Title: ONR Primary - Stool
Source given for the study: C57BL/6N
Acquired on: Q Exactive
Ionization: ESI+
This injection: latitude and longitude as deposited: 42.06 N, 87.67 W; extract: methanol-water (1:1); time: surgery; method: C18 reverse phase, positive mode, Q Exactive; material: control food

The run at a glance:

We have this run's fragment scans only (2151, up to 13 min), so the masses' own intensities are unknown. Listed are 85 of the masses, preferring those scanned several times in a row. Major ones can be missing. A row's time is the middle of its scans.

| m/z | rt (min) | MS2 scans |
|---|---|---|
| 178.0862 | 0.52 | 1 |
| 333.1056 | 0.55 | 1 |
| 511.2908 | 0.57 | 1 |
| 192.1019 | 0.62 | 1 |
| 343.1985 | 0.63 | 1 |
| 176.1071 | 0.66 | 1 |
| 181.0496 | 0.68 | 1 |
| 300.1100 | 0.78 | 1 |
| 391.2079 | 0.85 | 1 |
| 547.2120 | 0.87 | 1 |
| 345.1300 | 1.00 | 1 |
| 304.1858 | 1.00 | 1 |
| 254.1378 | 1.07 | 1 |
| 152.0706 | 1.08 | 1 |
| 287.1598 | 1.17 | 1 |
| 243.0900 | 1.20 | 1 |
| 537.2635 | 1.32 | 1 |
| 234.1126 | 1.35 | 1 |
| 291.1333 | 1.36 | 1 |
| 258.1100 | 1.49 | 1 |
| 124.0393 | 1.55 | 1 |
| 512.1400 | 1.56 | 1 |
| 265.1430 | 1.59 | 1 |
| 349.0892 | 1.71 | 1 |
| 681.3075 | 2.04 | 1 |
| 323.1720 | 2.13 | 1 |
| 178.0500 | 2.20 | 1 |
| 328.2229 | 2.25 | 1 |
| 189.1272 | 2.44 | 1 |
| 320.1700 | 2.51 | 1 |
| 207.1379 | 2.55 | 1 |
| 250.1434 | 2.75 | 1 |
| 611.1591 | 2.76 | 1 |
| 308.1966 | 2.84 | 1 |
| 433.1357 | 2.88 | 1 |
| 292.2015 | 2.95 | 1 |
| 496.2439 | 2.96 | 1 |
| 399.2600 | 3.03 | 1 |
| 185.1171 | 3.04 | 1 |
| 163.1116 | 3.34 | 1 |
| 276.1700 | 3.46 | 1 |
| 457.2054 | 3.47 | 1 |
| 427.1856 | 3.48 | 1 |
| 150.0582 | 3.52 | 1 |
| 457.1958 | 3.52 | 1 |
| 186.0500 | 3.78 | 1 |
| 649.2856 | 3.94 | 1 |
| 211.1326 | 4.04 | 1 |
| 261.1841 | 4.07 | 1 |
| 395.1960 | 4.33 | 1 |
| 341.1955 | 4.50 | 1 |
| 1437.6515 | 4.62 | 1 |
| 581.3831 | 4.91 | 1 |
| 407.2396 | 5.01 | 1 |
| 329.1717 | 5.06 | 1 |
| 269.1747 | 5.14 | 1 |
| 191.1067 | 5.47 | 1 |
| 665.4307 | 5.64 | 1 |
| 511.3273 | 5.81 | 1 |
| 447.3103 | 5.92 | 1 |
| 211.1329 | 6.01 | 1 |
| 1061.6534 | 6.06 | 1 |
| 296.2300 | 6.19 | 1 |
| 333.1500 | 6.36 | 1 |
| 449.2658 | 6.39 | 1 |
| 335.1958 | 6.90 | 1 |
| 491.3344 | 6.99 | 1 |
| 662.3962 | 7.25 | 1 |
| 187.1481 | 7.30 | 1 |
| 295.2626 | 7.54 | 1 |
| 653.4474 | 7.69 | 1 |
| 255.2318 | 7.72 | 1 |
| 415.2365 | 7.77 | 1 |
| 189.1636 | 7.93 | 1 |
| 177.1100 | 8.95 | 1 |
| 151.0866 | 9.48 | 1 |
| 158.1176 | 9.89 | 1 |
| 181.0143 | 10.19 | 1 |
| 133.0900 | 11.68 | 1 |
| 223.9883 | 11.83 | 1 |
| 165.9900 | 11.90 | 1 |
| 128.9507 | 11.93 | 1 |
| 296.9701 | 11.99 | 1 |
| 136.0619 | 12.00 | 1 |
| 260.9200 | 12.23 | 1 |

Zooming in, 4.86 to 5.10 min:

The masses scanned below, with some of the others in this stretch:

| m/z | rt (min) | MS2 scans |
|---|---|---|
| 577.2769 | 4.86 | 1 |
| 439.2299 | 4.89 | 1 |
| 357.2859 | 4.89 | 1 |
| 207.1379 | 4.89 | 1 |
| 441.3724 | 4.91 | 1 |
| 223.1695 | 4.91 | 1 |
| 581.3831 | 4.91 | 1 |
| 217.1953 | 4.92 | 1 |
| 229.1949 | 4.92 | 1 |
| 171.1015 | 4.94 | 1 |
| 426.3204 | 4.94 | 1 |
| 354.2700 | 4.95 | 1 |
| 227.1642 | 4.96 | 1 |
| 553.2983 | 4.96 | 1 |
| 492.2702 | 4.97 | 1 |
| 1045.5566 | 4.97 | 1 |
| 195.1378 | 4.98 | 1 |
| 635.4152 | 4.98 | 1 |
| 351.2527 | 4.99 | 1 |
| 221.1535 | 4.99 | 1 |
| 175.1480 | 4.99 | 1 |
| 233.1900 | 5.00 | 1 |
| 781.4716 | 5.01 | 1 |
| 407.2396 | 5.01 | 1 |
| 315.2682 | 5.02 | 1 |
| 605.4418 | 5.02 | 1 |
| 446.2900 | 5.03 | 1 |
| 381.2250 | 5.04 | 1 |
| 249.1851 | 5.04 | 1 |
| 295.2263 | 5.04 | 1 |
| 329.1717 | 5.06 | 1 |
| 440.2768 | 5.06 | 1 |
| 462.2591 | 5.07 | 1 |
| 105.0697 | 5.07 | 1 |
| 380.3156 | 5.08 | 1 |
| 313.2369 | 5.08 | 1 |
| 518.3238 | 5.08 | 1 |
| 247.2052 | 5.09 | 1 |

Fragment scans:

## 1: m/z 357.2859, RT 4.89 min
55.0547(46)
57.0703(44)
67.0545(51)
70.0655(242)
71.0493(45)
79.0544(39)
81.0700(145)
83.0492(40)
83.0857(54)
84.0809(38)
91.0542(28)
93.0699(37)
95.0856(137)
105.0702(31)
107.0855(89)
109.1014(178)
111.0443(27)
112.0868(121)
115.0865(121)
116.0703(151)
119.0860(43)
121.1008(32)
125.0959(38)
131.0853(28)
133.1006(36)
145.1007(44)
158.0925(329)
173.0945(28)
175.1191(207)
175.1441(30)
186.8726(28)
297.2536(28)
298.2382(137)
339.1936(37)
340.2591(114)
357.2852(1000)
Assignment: Formula C18H36N4O3, ion [M+H]+. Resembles Arg-C12:0 (CCCCCCCCCCCC(=O)NC(CCCNC(=N)N)C(=O)O) but not peak for peak; possibly an isomer. Chain, branch and double-bond positions are not determined. Belongs to Organic acids and derivatives / Carboxylic acids and derivatives.
Peak formulas, by exact mass: m/z 57.0703 C4H9+; m/z 67.0545 C5H7+; m/z 70.0655 C4H8N+; m/z 71.0493 C4H7O+; m/z 81.0700 C6H9+; m/z 83.0857 C6H11+; m/z 93.0699 C7H9+; m/z 95.0856 C7H11+; m/z 107.0855 C8H11+; m/z 109.1014 C8H13+; m/z 112.0868 C5H10N3+; m/z 115.0865 C5H11N2O+; m/z 116.0703 C5H10NO2+; m/z 121.1008 C9H13+; m/z 133.1006 C10H13+; m/z 158.0925 C6H12N3O2+ (loss of C12H25NO); m/z 175.1191 C6H15N4O2+ (loss of C12H22O); m/z 297.2536 C17H33N2O2+ (loss of CH4N2O); m/z 298.2382 C17H32NO3+ (loss of CH5N3); m/z 340.2591 C18H34N3O3+ (loss of NH3); m/z 357.2852 precursor

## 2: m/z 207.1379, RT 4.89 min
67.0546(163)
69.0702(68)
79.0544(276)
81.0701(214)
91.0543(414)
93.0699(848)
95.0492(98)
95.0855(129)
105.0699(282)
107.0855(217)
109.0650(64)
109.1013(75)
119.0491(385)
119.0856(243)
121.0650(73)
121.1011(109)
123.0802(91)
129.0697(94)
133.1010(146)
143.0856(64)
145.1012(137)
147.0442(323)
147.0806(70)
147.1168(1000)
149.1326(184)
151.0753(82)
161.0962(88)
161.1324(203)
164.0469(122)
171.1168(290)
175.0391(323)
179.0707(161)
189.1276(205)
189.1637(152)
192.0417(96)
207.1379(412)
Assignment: The ion is C13H19O2+.
Peak formulas, by exact mass: m/z 67.0546 C5H7+ (loss of C8H12O2); m/z 69.0702 C5H9+ (loss of C8H10O2); m/z 79.0544 C6H7+ (loss of C7H12O2); m/z 81.0701 C6H9+ (loss of C7H10O2); m/z 91.0543 C7H7+ (loss of C6H12O2); m/z 93.0699 C7H9+ (loss of C6H10O2); m/z 95.0492 C6H7O+ (loss of C7H12O); m/z 95.0855 C7H11+ (loss of C6H8O2); m/z 105.0699 C8H9+ (loss of C5H10O2); m/z 107.0855 C8H11+ (loss of C5H8O2); m/z 109.0650 C7H9O+ (loss of C6H10O); m/z 109.1013 C8H13+ (loss of C5H6O2); m/z 119.0491 C8H7O+ (loss of C5H12O); m/z 119.0856 C9H11+ (loss of C4H8O2); m/z 121.0650 C8H9O+ (loss of C5H10O); m/z 121.1011 C9H13+ (loss of C4H6O2); m/z 123.0802 C8H11O+ (loss of C5H8O); m/z 129.0697 C10H9+; m/z 133.1010 C10H13+ (loss of C3H6O2); m/z 143.0856 C11H11+; m/z 145.1012 C11H13+ (loss of C2H6O2); m/z 147.0806 C10H11O+ (loss of C3H8O); m/z 147.1168 C11H15+ (loss of C2H4O2); m/z 149.1326 C11H17+ (loss of C2H2O2); m/z 151.0753 C9H11O2+ (loss of C4H8); m/z 161.0962 C11H13O+ (loss of C2H6O); m/z 161.1324 C12H17+ (loss of CH2O2); m/z 171.1168 C13H15+ (loss of 2 H2O); m/z 189.1276 C13H17O+ (loss of H2O); m/z 207.1379 precursor

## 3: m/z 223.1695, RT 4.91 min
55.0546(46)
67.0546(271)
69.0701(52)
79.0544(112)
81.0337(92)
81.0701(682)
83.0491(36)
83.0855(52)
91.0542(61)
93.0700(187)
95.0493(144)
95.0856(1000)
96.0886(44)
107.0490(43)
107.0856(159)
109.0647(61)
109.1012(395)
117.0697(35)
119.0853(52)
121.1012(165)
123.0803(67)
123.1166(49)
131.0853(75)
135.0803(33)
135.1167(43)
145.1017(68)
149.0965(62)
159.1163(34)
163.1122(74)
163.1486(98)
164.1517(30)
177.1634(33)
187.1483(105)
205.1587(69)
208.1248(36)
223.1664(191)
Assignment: The ion is C14H23O2+.
Peak formulas, by exact mass: m/z 55.0546 C4H7+ (loss of C10H16O2); m/z 67.0546 C5H7+ (loss of C9H16O2); m/z 69.0701 C5H9+ (loss of C9H14O2); m/z 79.0544 C6H7+ (loss of C8H16O2); m/z 81.0337 C5H5O+ (loss of C9H18O); m/z 81.0701 C6H9+ (loss of C8H14O2); m/z 83.0855 C6H11+ (loss of C8H12O2); m/z 91.0542 C7H7+ (loss of C7H16O2); m/z 93.0700 C7H9+ (loss of C7H14O2); m/z 95.0493 C6H7O+ (loss of C8H16O); m/z 95.0856 C7H11+ (loss of C7H12O2); m/z 107.0490 C7H7O+ (loss of C7H16O); m/z 107.0856 C8H11+ (loss of C6H12O2); m/z 109.0647 C7H9O+ (loss of C7H14O); m/z 109.1012 C8H13+ (loss of C6H10O2); m/z 119.0853 C9H11+ (loss of C5H12O2); m/z 121.1012 C9H13+ (loss of C5H10O2); m/z 123.0803 C8H11O+ (loss of C6H12O); m/z 123.1166 C9H15+ (loss of C5H8O2); m/z 135.1167 C10H15+ (loss of C4H8O2); m/z 145.1017 C11H13+; m/z 149.0965 C10H13O+ (loss of C4H10O); m/z 163.1122 C11H15O+ (loss of C3H8O); m/z 163.1486 C12H19+ (loss of C2H4O2); m/z 187.1483 C14H19+ (loss of 2 H2O); m/z 205.1587 C14H21O+ (loss of H2O)

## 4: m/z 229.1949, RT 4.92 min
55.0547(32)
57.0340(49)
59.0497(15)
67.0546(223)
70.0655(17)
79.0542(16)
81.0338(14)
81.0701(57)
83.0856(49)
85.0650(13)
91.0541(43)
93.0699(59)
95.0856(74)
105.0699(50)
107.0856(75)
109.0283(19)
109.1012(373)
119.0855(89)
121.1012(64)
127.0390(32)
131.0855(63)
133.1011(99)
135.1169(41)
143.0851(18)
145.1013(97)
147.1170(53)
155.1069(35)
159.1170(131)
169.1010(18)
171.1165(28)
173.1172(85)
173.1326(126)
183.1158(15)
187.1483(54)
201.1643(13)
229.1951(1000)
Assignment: The ion is C17H25+.
Peak formulas, by exact mass: m/z 55.0547 C4H7+ (loss of C13H18); m/z 67.0546 C5H7+ (loss of C12H18); m/z 79.0542 C6H7+ (loss of C11H18); m/z 81.0701 C6H9+ (loss of C11H16); m/z 83.0856 C6H11+ (loss of C11H14); m/z 91.0541 C7H7+ (loss of C10H18); m/z 93.0699 C7H9+ (loss of C10H16); m/z 95.0856 C7H11+ (loss of C10H14); m/z 105.0699 C8H9+ (loss of C9H16); m/z 107.0856 C8H11+ (loss of C9H14); m/z 109.1012 C8H13+ (loss of C9H12); m/z 119.0855 C9H11+ (loss of C8H14); m/z 121.1012 C9H13+ (loss of C8H12); m/z 131.0855 C10H11+ (loss of C7H14); m/z 133.1011 C10H13+ (loss of C7H12); m/z 135.1169 C10H15+ (loss of C7H10); m/z 143.0851 C11H11+ (loss of C6H14); m/z 145.1013 C11H13+ (loss of C6H12); m/z 147.1170 C11H15+ (loss of C6H10); m/z 159.1170 C12H15+ (loss of C5H10); m/z 171.1165 C13H15+ (loss of C4H10); m/z 173.1326 C13H17+ (loss of C4H8); m/z 187.1483 C14H19+ (loss of C3H6); m/z 229.1951 precursor

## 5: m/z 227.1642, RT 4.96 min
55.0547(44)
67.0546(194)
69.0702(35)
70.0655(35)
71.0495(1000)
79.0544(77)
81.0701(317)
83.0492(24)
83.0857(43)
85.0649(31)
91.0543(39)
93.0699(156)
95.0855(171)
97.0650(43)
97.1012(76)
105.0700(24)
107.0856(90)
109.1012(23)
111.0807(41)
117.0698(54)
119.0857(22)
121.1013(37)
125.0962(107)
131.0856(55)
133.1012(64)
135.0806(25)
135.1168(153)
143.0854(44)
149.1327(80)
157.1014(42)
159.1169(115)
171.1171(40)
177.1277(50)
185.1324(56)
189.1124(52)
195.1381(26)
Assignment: The ion is C13H23O3+.
Peak formulas, by exact mass: m/z 55.0547 C4H7+ (loss of C9H16O3); m/z 67.0546 C5H7+ (loss of C8H16O3); m/z 71.0495 C4H7O+ (loss of C9H16O2); m/z 79.0544 C6H7+ (loss of C7H16O3); m/z 81.0701 C6H9+ (loss of C7H14O3); m/z 83.0857 C6H11+ (loss of C7H12O3); m/z 93.0699 C7H9+ (loss of C6H14O3); m/z 95.0855 C7H11+ (loss of C6H12O3); m/z 97.0650 C6H9O+ (loss of C7H14O2); m/z 97.1012 C7H13+ (loss of C6H10O3); m/z 107.0856 C8H11+ (loss of C5H12O3); m/z 111.0807 C7H11O+ (loss of C6H12O2); m/z 117.0698 C9H9+; m/z 125.0962 C8H13O+ (loss of C5H10O2); m/z 131.0856 C10H11+; m/z 133.1012 C10H13+; m/z 135.1168 C10H15+ (loss of C3H8O3); m/z 143.0854 C11H11+; m/z 149.1327 C11H17+ (loss of C2H6O3); m/z 157.1014 C12H13+; m/z 159.1169 C12H15+; m/z 177.1277 C12H17O+

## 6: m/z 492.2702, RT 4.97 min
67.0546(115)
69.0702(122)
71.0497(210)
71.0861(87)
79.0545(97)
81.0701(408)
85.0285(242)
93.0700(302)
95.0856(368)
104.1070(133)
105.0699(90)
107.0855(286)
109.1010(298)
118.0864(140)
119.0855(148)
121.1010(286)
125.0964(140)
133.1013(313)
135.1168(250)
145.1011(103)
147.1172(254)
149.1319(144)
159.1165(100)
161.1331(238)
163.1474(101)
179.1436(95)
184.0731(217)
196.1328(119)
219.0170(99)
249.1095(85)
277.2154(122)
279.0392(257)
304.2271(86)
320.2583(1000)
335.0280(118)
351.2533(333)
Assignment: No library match. Tentative formulas, best first: C25H38N3O7+ 0.44. Low-mass fragments fit 161.1331 C12H17+, 159.1165 C12H15+, 149.1319 C11H17+, 147.1172 C11H15+, 145.1011 C11H13+, 135.1168 C10H15+, 133.1013 C10H13+, 125.0964 C8H13O+, 121.1010 C9H13+, 119.0855 C9H11+, 118.0864 C5H12NO2+, 109.1010 C8H13+, 107.0855 C8H11+, 105.0699 C8H9+, 104.1070 C5H14NO+, 95.0856 C7H11+, 93.0700 C7H9+, 85.0285 C4H5O2+, 81.0701 C6H9+, 79.0545 C6H7+, 71.0497 C4H7O+, 69.0702 C5H9+, 67.0546 C5H7+.

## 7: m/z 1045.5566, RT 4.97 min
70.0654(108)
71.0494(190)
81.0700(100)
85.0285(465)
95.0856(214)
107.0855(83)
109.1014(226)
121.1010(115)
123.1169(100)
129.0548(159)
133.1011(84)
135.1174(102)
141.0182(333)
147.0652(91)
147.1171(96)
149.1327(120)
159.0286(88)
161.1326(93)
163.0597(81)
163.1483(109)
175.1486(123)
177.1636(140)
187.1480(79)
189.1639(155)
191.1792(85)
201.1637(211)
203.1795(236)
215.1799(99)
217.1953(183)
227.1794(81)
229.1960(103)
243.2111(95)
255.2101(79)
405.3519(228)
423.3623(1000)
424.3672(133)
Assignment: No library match. No formula scored well. Low-mass fragments fit 163.1483 C12H19+, 161.1326 C12H17+, 149.1327 C11H17+, 147.1171 C11H15+, 147.0652 C6H11O4+, 141.0182 C6H5O4+, 135.1174 C10H15+, 133.1011 C10H13+, 129.0548 C6H9O3+, 123.1169 C9H15+, 121.1010 C9H13+, 109.1014 C8H13+, 107.0855 C8H11+, 95.0856 C7H11+, 85.0285 C4H5O2+, 81.0700 C6H9+, 71.0494 C4H7O+, 70.0654 C4H8N+.

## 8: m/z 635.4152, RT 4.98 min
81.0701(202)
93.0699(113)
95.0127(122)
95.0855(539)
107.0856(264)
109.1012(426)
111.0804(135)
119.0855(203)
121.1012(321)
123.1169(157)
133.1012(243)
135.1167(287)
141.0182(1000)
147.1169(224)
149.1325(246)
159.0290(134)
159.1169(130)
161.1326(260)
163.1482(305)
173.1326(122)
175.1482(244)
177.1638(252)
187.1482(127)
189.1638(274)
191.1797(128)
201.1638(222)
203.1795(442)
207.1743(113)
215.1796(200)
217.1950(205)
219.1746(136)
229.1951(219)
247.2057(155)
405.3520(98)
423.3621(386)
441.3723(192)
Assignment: Likely formula C36H58O9 ([M+H]+, ion C36H59O9+).
Chance of each structure for C36H58O9 [M+H]+: 17% soyasapogenol B 3-O-beta-glucuronide, CC1(C)CC(O)C2(C)CCC3(C)C(=CCC4C5(C)CCC(OC6OC(C(=O)O)C(O)C(O)C6O)C(C)(CO)C5CCC43C)C2C1; 83% other
Peak formulas, by exact mass: m/z 81.0701 C6H9+; m/z 93.0699 C7H9+; m/z 95.0127 C5H3O2+; m/z 95.0855 C7H11+; m/z 107.0856 C8H11+; m/z 109.1012 C8H13+; m/z 111.0804 C7H11O+; m/z 119.0855 C9H11+; m/z 121.1012 C9H13+; m/z 123.1169 C9H15+; m/z 133.1012 C10H13+; m/z 135.1167 C10H15+; m/z 141.0182 C6H5O4+; m/z 147.1169 C11H15+; m/z 149.1325 C11H17+; m/z 159.0290 C6H7O5+; m/z 159.1169 C12H15+; m/z 161.1326 C12H17+; m/z 163.1482 C12H19+; m/z 173.1326 C13H17+; m/z 175.1482 C13H19+; m/z 177.1638 C13H21+; m/z 187.1482 C14H19+; m/z 189.1638 C14H21+; m/z 191.1797 C14H23+; m/z 201.1638 C15H21+; m/z 203.1795 C15H23+; m/z 207.1743 C14H23O+; m/z 215.1796 C16H23+; m/z 217.1950 C16H25+; m/z 219.1746 C15H23O+; m/z 229.1951 C17H25+; m/z 247.2057 C17H27O+; m/z 405.3520 C30H45+; m/z 423.3621 C30H47O+; m/z 441.3723 C30H49O2+ (loss of C6H10O7)

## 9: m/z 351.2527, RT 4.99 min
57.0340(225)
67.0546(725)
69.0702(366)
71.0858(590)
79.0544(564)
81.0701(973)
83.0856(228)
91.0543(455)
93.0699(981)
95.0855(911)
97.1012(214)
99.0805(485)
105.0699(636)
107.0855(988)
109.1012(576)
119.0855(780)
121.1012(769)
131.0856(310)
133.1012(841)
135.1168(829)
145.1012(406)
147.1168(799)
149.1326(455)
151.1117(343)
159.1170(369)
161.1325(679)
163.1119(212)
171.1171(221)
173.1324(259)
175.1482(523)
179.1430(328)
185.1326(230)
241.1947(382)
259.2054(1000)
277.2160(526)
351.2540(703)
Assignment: The ion is C21H35O4+.
Peak formulas, by exact mass: m/z 57.0340 C3H5O+; m/z 67.0546 C5H7+; m/z 69.0702 C5H9+; m/z 71.0858 C5H11+; m/z 79.0544 C6H7+; m/z 81.0701 C6H9+; m/z 83.0856 C6H11+; m/z 91.0543 C7H7+; m/z 93.0699 C7H9+; m/z 95.0855 C7H11+; m/z 97.1012 C7H13+; m/z 99.0805 C6H11O+; m/z 105.0699 C8H9+; m/z 107.0855 C8H11+; m/z 109.1012 C8H13+; m/z 119.0855 C9H11+; m/z 121.1012 C9H13+; m/z 131.0856 C10H11+; m/z 133.1012 C10H13+; m/z 135.1168 C10H15+; m/z 145.1012 C11H13+; m/z 147.1168 C11H15+; m/z 149.1326 C11H17+; m/z 151.1117 C10H15O+; m/z 159.1170 C12H15+ (loss of C9H20O4); m/z 161.1325 C12H17+ (loss of C9H18O4); m/z 163.1119 C11H15O+ (loss of C10H20O3); m/z 171.1171 C13H15+; m/z 173.1324 C13H17+ (loss of C8H18O4); m/z 175.1482 C13H19+ (loss of C8H16O4); m/z 179.1430 C12H19O+ (loss of C9H16O3); m/z 185.1326 C14H17+; m/z 241.1947 C18H25+; m/z 259.2054 C18H27O+ (loss of C3H8O3); m/z 277.2160 C18H29O2+ (loss of C3H6O2); m/z 351.2540 precursor

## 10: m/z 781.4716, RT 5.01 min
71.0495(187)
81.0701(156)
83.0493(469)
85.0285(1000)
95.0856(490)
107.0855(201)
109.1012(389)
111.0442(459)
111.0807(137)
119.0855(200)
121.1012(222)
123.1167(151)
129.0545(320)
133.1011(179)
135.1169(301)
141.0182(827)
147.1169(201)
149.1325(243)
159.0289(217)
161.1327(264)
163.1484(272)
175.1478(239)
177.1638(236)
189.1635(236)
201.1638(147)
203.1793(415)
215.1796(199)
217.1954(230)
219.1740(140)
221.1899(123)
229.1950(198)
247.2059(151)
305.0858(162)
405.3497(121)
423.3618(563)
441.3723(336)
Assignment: Likely formula C42H68O13 ([M+H]+, ion C42H69O13+).
Peak formulas, by exact mass: m/z 71.0495 C4H7O+; m/z 81.0701 C6H9+; m/z 83.0493 C5H7O+; m/z 85.0285 C4H5O2+; m/z 95.0856 C7H11+; m/z 107.0855 C8H11+; m/z 109.1012 C8H13+; m/z 111.0442 C6H7O2+; m/z 111.0807 C7H11O+; m/z 119.0855 C9H11+; m/z 121.1012 C9H13+; m/z 123.1167 C9H15+; m/z 129.0545 C6H9O3+; m/z 133.1011 C10H13+; m/z 135.1169 C10H15+; m/z 141.0182 C6H5O4+; m/z 147.1169 C11H15+; m/z 149.1325 C11H17+; m/z 159.0289 C6H7O5+; m/z 161.1327 C12H17+; m/z 163.1484 C12H19+; m/z 175.1478 C13H19+; m/z 177.1638 C13H21+; m/z 189.1635 C14H21+; m/z 201.1638 C15H21+; m/z 203.1793 C15H23+; m/z 215.1796 C16H23+; m/z 217.1954 C16H25+; m/z 219.1740 C15H23O+; m/z 221.1899 C15H25O+; m/z 229.1950 C17H25+; m/z 247.2059 C17H27O+; m/z 305.0858 C12H17O9+; m/z 423.3618 C30H47O+; m/z 441.3723 C30H49O2+

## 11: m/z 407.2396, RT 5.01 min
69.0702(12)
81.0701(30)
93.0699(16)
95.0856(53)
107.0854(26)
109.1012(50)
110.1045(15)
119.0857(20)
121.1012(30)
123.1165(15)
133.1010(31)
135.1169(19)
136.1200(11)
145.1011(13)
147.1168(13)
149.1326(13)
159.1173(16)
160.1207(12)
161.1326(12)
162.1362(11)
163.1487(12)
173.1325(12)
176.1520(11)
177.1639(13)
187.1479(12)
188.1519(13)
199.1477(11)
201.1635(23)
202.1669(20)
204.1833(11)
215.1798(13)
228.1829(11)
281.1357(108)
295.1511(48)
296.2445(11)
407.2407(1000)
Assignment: Tentative composition C21H36NaO6+.
Peak formulas, by exact mass: m/z 69.0702 C5H9+; m/z 81.0701 C6H9+; m/z 93.0699 C7H9+; m/z 95.0856 C7H11+; m/z 107.0854 C8H11+; m/z 109.1012 C8H13+; m/z 119.0857 C9H11+; m/z 121.1012 C9H13+; m/z 123.1165 C9H15+; m/z 133.1010 C10H13+; m/z 135.1169 C10H15+; m/z 145.1011 C11H13+; m/z 147.1168 C11H15+; m/z 149.1326 C11H17+; m/z 159.1173 C12H15+; m/z 161.1326 C12H17+; m/z 163.1487 C12H19+; m/z 173.1325 C13H17+; m/z 177.1639 C13H21+; m/z 187.1479 C14H19+; m/z 199.1477 C15H19+; m/z 201.1635 C15H21+; m/z 215.1798 C16H23+; m/z 281.1357 C13H22NaO5+ (loss of C8H14O); m/z 295.1511 C14H24NaO5+ (loss of C7H12O); m/z 407.2407 precursor

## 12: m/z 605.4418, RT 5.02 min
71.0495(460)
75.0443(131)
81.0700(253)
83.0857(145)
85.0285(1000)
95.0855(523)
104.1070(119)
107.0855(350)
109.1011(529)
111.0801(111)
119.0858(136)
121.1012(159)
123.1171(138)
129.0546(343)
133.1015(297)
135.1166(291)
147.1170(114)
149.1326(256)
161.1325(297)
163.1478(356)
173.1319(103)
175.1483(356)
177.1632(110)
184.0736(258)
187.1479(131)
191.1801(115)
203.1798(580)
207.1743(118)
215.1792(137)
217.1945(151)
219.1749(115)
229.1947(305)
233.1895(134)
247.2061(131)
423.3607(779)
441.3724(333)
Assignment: Likely formula C36H60O7 ([M+H]+, ion C36H61O7+).
Peak formulas, by exact mass: m/z 71.0495 C4H7O+; m/z 75.0443 C3H7O2+; m/z 81.0700 C6H9+; m/z 83.0857 C6H11+; m/z 85.0285 C4H5O2+; m/z 95.0855 C7H11+; m/z 107.0855 C8H11+; m/z 109.1011 C8H13+; m/z 111.0801 C7H11O+; m/z 119.0858 C9H11+; m/z 121.1012 C9H13+; m/z 123.1171 C9H15+; m/z 129.0546 C6H9O3+; m/z 133.1015 C10H13+; m/z 135.1166 C10H15+; m/z 147.1170 C11H15+; m/z 149.1326 C11H17+; m/z 161.1325 C12H17+; m/z 163.1478 C12H19+; m/z 173.1319 C13H17+; m/z 175.1483 C13H19+; m/z 177.1632 C13H21+; m/z 187.1479 C14H19+; m/z 191.1801 C14H23+; m/z 203.1798 C15H23+; m/z 207.1743 C14H23O+; m/z 215.1792 C16H23+; m/z 217.1945 C16H25+; m/z 219.1749 C15H23O+; m/z 229.1947 C17H25+; m/z 233.1895 C16H25O+; m/z 247.2061 C17H27O+; m/z 423.3607 C30H47O+ (loss of C6H14O6); m/z 441.3724 C30H49O2+ (loss of C6H12O5)

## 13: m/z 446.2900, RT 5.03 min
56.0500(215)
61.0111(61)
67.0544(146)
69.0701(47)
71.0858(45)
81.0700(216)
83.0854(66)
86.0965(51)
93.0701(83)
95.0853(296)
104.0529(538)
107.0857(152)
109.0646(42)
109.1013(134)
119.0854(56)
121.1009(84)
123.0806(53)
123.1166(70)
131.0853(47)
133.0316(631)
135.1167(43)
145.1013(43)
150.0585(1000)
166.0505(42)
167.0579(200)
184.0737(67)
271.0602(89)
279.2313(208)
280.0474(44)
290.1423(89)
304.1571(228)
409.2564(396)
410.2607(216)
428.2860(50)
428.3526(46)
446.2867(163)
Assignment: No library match. No formula scored well. Low-mass fragments fit 123.1166 C9H15+, 123.0806 C8H11O+, 121.1009 C9H13+, 119.0854 C9H11+, 109.1013 C8H13+, 107.0857 C8H11+, 95.0853 C7H11+, 93.0701 C7H9+, 86.0965 C5H12N+, 83.0854 C6H11+, 81.0700 C6H9+, 67.0544 C5H7+, 56.0500 C3H6N+.

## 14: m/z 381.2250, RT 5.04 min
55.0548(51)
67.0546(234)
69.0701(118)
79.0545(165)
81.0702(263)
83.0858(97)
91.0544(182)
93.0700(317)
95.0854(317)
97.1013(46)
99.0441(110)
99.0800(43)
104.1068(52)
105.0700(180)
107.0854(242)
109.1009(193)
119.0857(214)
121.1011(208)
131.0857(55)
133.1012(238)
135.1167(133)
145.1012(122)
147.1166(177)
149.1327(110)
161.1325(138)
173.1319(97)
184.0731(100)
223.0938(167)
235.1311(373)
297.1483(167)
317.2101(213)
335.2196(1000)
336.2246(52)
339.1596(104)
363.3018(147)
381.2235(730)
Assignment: Tentative composition C19H34NaO6+. This ion alone may not settle the call.
Peak formulas, by exact mass: m/z 55.0548 C4H7+; m/z 67.0546 C5H7+; m/z 69.0701 C5H9+; m/z 79.0545 C6H7+; m/z 81.0702 C6H9+; m/z 83.0858 C6H11+; m/z 91.0544 C7H7+; m/z 93.0700 C7H9+; m/z 95.0854 C7H11+; m/z 97.1013 C7H13+; m/z 99.0441 C5H7O2+; m/z 99.0800 C6H11O+; m/z 105.0700 C8H9+; m/z 107.0854 C8H11+; m/z 109.1009 C8H13+; m/z 119.0857 C9H11+; m/z 121.1011 C9H13+; m/z 131.0857 C10H11+; m/z 133.1012 C10H13+; m/z 135.1167 C10H15+; m/z 145.1012 C11H13+; m/z 147.1166 C11H15+; m/z 149.1327 C11H17+; m/z 161.1325 C12H17+; m/z 173.1319 C13H17+; m/z 223.0938 C10H16NaO4+ (loss of C9H18O2); m/z 235.1311 C12H20NaO3+ (loss of C7H14O3); m/z 335.2196 C18H32NaO4+ (loss of CH2O2); m/z 381.2235 precursor

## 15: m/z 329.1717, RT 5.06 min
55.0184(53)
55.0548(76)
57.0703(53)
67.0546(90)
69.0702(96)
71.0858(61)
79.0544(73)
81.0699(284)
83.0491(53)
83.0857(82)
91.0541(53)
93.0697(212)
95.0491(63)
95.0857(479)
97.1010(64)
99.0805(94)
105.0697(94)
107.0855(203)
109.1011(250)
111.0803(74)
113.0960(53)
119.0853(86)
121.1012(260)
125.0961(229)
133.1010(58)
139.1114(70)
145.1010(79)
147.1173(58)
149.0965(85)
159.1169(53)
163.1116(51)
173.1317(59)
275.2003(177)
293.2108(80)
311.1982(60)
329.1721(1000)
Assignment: Tentative composition C18H26NaO4+.
Peak formulas, by exact mass: m/z 55.0184 C3H3O+; m/z 55.0548 C4H7+; m/z 57.0703 C4H9+; m/z 67.0546 C5H7+; m/z 69.0702 C5H9+; m/z 71.0858 C5H11+; m/z 79.0544 C6H7+; m/z 81.0699 C6H9+; m/z 83.0491 C5H7O+; m/z 83.0857 C6H11+; m/z 91.0541 C7H7+; m/z 93.0697 C7H9+; m/z 95.0491 C6H7O+; m/z 95.0857 C7H11+; m/z 97.1010 C7H13+; m/z 99.0805 C6H11O+; m/z 105.0697 C8H9+; m/z 107.0855 C8H11+; m/z 109.1011 C8H13+; m/z 111.0803 C7H11O+; m/z 113.0960 C7H13O+; m/z 119.0853 C9H11+; m/z 121.1012 C9H13+; m/z 125.0961 C8H13O+; m/z 133.1010 C10H13+ (loss of C8H13NaO4); m/z 139.1114 C9H15O+ (loss of C9H11NaO3); m/z 145.1010 C11H13+ (loss of C7H13NaO4); m/z 147.1173 C11H15+ (loss of C7H11NaO4); m/z 149.0965 C10H13O+ (loss of C8H13NaO3); m/z 159.1169 C12H15+ (loss of C6H11NaO4); m/z 163.1116 C11H15O+ (loss of C7H11NaO3); m/z 173.1317 C13H17+ (loss of C5H9NaO4); m/z 329.1721 precursor

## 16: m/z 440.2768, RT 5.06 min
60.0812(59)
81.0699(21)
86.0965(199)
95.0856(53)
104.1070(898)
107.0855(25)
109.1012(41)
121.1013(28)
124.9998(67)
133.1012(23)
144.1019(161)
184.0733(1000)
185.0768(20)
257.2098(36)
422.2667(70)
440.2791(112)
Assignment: Fragments are those of a lysophosphatidylcholine. Mass fits LPC 12:0, C20H42NO7P, as [M+H]+.
Peak formulas, by exact mass: m/z 60.0812 C3H10N+; m/z 86.0965 C5H12N+; m/z 95.0856 C7H11+; m/z 104.1070 C5H14NO+; m/z 109.1012 C8H13+; m/z 124.9998 C2H6O4P+; m/z 144.1019 C7H14NO2+; m/z 184.0733 C5H15NO4P+; m/z 422.2667 C20H41NO6P+ (loss of H2O); m/z 440.2791 precursor

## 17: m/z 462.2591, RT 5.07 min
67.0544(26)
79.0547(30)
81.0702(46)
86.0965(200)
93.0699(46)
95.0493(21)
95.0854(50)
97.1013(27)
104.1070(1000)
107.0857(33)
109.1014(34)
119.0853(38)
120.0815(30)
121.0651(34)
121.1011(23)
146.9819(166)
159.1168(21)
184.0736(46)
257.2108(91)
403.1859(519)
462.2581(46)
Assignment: Elutes with scan 16, and the two masses fit one molecule, C20H42NO7P, as [M+H]+ there and [M+Na]+ here. Likely the lipid LPC 12:0 (C20H42NO7P, [M+Na]+).
Peak formulas, by exact mass: m/z 81.0702 C6H9+; m/z 86.0965 C5H12N+; m/z 93.0699 C7H9+; m/z 95.0854 C7H11+; m/z 104.1070 C5H14NO+; m/z 146.9819 C2H5NaO4P+; m/z 257.2108 C15H29O3+; m/z 403.1859 C17H33NaO7P+ (loss of C3H9N); m/z 462.2581 precursor

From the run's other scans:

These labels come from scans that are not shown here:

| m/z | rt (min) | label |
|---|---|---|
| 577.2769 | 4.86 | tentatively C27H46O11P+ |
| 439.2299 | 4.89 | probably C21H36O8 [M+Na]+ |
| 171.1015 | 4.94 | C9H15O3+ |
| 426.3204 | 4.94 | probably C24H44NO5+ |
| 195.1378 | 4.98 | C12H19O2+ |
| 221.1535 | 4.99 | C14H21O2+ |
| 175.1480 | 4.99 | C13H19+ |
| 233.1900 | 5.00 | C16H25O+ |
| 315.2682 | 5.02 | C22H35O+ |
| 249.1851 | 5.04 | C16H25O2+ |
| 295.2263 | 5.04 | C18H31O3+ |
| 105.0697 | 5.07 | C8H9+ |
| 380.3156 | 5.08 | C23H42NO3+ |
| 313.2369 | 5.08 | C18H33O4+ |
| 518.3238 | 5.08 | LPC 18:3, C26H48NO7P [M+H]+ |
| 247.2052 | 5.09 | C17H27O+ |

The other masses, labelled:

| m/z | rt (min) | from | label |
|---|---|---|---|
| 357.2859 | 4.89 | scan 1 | tentatively Arg-C12:0 or an isomer, C18H36N4O3 [M+H]+ |
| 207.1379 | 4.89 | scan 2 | C13H19O2+ |
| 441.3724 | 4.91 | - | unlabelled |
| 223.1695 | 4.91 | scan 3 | C14H23O2+ |
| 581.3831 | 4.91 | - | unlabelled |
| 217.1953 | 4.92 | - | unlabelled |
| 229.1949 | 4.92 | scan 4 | C17H25+ |
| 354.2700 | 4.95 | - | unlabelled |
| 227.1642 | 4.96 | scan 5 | C13H23O3+ |
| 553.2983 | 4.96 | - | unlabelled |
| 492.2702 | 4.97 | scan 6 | unlabelled |
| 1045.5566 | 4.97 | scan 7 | unlabelled |
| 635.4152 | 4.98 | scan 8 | probably C36H58O9 [M+H]+ |
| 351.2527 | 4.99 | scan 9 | C21H35O4+ |
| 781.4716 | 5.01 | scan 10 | probably C42H68O13 [M+H]+ |
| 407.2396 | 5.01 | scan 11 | tentatively C21H36NaO6+ |
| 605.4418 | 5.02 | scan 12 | probably C36H60O7 [M+H]+ |
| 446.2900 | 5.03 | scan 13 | unlabelled |
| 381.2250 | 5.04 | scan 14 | tentatively C19H34NaO6+ |
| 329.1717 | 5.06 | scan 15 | tentatively C18H26NaO4+ |
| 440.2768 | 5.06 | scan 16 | LPC 12:0, C20H42NO7P [M+H]+ |
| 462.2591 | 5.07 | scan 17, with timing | probably [M+Na]+ of the molecule that gives 440.2768 (LPC 12:0) |

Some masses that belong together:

- At 5.06 min, 2 masses probably come from one molecule, LPC 12:0 (C20H42NO7P): 440.2768 [M+H]+ and 462.2591 [M+Na]+.